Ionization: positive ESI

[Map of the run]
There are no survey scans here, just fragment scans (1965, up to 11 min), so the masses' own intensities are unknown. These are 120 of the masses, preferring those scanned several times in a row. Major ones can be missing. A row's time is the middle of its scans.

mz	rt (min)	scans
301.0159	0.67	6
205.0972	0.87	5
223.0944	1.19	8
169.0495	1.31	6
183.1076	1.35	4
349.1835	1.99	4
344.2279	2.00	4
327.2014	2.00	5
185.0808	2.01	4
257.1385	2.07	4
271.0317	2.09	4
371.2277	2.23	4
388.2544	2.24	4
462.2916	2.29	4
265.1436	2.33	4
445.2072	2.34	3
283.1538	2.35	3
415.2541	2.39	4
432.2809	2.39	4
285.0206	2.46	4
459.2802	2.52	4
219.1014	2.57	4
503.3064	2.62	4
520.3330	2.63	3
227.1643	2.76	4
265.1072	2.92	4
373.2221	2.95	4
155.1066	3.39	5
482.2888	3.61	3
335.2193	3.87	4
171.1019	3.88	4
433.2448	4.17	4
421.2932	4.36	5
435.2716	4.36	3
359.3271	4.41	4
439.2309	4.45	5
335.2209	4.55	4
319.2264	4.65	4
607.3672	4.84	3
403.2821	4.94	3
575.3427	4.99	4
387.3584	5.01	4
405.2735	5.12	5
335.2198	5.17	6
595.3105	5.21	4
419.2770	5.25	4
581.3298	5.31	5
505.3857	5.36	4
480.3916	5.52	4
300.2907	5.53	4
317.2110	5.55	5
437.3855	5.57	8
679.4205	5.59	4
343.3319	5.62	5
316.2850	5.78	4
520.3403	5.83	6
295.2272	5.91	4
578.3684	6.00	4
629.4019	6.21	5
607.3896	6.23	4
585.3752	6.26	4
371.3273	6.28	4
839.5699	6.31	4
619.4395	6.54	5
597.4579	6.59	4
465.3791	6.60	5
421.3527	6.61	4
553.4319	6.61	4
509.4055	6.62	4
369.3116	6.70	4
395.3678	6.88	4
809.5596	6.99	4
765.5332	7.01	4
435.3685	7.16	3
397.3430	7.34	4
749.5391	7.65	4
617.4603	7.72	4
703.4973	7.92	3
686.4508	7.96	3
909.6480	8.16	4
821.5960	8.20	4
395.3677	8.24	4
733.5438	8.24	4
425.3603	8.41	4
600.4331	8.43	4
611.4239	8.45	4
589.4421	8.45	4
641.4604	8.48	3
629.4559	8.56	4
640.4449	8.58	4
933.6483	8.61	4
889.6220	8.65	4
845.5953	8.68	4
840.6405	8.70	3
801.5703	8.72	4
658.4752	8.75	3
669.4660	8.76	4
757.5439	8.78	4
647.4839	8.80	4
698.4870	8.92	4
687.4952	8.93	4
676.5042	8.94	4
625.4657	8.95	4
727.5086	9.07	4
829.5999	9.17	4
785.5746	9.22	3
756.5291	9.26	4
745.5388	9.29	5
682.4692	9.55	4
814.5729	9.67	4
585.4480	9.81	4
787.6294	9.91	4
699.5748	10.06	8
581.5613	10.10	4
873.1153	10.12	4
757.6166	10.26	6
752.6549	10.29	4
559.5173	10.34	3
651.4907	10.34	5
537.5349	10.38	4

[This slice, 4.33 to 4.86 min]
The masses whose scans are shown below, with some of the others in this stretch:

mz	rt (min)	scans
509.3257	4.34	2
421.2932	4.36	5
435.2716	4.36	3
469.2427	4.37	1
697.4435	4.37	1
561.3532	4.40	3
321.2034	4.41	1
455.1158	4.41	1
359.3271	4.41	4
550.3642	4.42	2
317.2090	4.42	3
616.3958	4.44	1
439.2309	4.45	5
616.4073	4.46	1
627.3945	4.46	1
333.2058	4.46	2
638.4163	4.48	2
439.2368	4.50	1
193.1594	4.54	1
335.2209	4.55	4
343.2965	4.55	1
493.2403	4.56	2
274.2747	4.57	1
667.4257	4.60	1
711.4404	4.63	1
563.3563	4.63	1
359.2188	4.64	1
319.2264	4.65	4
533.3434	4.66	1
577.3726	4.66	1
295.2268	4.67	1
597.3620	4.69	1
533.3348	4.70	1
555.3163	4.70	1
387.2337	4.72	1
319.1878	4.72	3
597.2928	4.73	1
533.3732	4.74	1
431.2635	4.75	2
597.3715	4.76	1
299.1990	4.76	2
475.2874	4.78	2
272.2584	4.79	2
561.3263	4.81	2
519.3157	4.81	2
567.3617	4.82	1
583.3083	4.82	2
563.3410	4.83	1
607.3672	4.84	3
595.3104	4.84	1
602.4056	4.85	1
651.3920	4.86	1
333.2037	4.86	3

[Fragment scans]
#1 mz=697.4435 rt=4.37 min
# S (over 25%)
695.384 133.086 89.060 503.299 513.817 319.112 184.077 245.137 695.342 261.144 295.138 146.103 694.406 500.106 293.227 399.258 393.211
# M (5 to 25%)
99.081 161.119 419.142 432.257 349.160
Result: Small ions: 99.081 C6H11O+, 89.060 C4H9O2+.

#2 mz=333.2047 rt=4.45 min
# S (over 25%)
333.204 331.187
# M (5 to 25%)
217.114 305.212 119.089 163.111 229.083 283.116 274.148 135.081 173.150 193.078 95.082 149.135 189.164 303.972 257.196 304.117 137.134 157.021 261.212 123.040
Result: Tentative composition C20H29O4+. This scan alone may not settle the call.

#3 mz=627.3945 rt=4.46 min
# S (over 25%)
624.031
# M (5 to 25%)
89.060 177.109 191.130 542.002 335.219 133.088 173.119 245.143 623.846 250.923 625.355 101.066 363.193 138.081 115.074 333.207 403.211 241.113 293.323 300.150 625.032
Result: Small ions: 89.060 C4H9O2+.

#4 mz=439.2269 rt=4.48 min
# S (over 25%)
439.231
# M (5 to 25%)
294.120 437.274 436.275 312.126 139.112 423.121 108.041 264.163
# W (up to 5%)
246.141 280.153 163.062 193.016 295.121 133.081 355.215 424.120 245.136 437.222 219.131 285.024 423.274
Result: Small ions: 139.112 C9H15O+.

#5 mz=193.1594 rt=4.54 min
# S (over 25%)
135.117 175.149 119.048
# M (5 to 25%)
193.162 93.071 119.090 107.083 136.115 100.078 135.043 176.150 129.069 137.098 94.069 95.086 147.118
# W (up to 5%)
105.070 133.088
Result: Ion C13H21O+, likely [M+H]+ of C13H20O; structure open. This scan alone may not settle the call.
Structure candidates for C13H20O [M+H]+, most likely first: 8% 1-(3-methyl-6-prop-1-en-2-ylcyclohex-2-en-1-yl)propan-2-one, C=C(C)C1CCC(C)=CC1CC(C)=O | 7% CC(=O)CCC1=C(C)C=CCC1(C)C | 85% other
Annotated peaks: m/z 135.117 C10H15+ (C3H6O lost) | m/z 105.070 C8H9+ (C5H12O lost) | m/z 95.086 C7H11+ (C6H10O lost) | m/z 93.071 C7H9+ (C6H12O lost)

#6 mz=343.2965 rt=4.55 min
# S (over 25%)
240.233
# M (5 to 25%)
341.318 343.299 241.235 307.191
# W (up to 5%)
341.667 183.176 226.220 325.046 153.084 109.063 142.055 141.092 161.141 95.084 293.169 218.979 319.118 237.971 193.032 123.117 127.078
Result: Composition C19H39N2O3+; not identified further. Class: Carboxylic acids and derivatives.
Annotated peaks: m/z 343.299 C19H39N2O3+ precursor | m/z 240.233 C15H30NO+ (C4H9NO2 lost)

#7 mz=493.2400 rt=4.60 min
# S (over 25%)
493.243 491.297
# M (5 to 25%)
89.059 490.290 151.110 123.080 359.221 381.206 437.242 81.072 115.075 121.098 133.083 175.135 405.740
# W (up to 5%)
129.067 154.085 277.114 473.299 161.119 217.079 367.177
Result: Tentative composition C24H38NaO9+. This ion alone may not settle the call.

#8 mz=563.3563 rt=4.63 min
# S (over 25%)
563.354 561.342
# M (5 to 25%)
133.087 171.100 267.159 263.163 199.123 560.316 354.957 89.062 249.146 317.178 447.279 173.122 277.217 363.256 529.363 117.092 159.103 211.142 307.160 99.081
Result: Tentative composition C30H52NaO8+.

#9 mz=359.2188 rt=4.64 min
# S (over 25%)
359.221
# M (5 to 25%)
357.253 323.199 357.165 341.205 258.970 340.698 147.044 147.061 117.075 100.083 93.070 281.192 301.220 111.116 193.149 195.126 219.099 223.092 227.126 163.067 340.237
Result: Tentative composition C20H32NaO4+.

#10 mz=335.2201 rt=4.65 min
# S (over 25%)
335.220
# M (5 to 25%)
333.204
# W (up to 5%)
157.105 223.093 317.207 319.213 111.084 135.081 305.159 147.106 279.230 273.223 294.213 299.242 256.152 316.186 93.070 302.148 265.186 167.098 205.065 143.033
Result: Ion C18H32NaO4+, likely [M+Na]+ of C18H32O4; structure open.

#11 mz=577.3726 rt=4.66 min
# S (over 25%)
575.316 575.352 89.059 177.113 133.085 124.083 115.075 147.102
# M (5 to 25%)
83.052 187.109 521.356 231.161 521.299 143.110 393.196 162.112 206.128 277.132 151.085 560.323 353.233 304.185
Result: Small ions: 147.102 C7H15O3+, 115.075 C6H11O2+, 89.059 C4H9O2+.

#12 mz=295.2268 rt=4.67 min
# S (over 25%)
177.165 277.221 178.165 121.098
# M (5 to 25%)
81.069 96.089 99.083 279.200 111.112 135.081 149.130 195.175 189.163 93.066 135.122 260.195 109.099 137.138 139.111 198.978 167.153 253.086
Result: Composition C18H31O3+; not identified further. Some main peaks are unassigned, so the spectrum may be mixed.

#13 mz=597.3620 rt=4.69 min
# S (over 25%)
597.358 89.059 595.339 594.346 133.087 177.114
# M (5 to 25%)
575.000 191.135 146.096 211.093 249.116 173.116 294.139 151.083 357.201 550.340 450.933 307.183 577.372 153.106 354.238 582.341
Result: Small ions: 146.096 C10H12N+.

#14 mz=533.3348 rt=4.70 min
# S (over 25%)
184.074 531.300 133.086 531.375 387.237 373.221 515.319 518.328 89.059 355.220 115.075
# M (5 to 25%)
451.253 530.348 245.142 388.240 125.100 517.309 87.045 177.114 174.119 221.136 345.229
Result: Small ions: 89.059 C4H9O2+, 87.045 C4H7O2+.

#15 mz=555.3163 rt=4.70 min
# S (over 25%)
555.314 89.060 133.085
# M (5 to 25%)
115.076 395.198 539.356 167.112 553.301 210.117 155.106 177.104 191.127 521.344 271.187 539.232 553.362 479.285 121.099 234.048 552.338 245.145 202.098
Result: Tentative composition C27H48NaO10+. This ion alone may not settle the call.

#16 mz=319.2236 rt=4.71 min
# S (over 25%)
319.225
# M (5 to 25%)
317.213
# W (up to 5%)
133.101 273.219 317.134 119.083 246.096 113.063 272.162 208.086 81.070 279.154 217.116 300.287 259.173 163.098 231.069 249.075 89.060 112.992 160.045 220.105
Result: Tentative composition C18H32NaO3+. This ion alone may not settle the call.

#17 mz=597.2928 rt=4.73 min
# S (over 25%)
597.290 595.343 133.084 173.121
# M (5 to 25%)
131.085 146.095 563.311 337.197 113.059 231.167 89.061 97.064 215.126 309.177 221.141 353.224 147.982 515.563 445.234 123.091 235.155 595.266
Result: Small ions: 131.085 C10H11+, 123.091 C7H11N2+.

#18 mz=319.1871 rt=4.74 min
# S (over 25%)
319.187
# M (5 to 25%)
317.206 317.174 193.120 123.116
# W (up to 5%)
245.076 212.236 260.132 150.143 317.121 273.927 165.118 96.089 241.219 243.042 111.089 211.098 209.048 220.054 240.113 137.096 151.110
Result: Small ions: 123.116 C9H15+.

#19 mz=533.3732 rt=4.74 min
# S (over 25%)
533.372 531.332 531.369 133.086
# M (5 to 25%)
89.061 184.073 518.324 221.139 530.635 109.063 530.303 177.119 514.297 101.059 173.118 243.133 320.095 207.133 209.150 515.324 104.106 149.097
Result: Small ions: 149.097 C10H13O+.

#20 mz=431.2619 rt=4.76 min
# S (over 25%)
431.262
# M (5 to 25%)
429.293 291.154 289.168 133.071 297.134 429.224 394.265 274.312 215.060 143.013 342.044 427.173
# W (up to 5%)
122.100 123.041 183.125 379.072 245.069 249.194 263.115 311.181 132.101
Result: Composition C20H40NaO8+; not identified further. This ion alone may not settle the call.

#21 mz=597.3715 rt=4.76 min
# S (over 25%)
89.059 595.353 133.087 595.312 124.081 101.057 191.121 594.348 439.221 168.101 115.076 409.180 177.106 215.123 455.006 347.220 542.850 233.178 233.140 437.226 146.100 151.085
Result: Small ions: 115.076 C6H11O2+, 89.059 C4H9O2+.

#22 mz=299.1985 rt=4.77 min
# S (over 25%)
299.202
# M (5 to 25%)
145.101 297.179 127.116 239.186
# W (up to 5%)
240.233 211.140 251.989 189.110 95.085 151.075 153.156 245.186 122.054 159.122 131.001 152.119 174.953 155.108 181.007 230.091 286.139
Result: Small ions: 145.101 C11H13+, 95.085 C7H11+.

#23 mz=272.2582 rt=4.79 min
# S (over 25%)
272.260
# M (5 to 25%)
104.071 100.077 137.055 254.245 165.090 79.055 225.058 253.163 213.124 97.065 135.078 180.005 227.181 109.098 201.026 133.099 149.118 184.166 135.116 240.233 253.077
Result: Small ions: 104.071 C4H10NO2+.

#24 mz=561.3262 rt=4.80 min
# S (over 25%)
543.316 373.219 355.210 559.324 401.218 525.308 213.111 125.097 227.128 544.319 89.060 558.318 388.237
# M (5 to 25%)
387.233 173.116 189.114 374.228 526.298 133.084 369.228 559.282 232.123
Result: Tentative composition C28H49O11+. This scan alone may not settle the call.

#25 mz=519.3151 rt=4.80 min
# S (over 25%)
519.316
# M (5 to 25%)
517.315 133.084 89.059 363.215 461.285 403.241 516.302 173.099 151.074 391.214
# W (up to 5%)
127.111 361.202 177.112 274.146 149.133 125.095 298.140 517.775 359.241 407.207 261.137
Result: Tentative composition C24H48NaO10+. This ion alone may not settle the call.

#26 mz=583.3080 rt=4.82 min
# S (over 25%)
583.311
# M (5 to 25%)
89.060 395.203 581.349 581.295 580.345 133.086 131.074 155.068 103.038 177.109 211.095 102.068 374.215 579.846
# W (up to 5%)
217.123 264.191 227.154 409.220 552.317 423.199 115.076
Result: Composition C28H48NaO11+; not identified further. This ion alone may not settle the call.

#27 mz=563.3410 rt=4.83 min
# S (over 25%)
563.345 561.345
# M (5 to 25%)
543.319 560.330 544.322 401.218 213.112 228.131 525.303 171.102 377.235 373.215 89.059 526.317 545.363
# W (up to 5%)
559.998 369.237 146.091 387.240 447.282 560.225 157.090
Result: Small ions: 171.102 C9H15O3+.

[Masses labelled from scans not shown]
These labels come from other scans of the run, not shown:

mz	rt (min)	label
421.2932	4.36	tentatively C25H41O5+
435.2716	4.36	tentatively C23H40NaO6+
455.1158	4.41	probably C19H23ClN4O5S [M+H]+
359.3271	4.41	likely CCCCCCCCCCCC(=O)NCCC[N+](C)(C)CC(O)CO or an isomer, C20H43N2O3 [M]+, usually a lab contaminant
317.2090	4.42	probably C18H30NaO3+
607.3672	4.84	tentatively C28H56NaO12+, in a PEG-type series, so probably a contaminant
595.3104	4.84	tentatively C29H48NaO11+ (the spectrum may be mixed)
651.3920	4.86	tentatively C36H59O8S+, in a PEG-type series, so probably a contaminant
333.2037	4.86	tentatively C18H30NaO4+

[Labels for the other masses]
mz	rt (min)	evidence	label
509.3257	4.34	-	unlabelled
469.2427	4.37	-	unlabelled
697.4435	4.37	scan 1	unlabelled
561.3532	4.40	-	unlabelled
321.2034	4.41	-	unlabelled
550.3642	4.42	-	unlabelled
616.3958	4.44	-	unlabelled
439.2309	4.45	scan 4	unlabelled
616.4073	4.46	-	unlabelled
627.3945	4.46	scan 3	unlabelled
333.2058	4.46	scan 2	tentatively C20H29O4+
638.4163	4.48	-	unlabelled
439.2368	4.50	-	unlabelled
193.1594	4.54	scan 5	probably C13H20O [M+H]+
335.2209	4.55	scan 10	probably C18H32O4 [M+Na]+
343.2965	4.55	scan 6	C19H39N2O3+
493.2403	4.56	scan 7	tentatively C24H38NaO9+
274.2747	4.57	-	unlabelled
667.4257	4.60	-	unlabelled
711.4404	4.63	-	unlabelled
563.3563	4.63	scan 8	tentatively C30H52NaO8+
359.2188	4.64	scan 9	tentatively C20H32NaO4+
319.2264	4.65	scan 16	tentatively C18H32NaO3+
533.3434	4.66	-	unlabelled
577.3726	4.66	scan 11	unlabelled
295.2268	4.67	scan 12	probably C18H31O3+ (the spectrum may be mixed)
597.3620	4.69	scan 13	unlabelled
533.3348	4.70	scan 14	unlabelled
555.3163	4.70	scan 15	tentatively C27H48NaO10+
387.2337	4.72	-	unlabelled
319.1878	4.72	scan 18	unlabelled
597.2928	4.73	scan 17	unlabelled
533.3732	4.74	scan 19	unlabelled
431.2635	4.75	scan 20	probably C20H40NaO8+
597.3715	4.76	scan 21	unlabelled
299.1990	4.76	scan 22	unlabelled
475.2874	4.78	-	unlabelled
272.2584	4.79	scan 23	unlabelled
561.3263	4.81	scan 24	tentatively C28H49O11+
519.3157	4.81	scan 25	tentatively C24H48NaO10+, in a PEG-type series, so probably a contaminant
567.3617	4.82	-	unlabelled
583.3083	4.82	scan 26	probably C28H48NaO11+
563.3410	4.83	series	likely a PEG-type polymer or detergent, in a series 44.026 Da apart in neutral mass
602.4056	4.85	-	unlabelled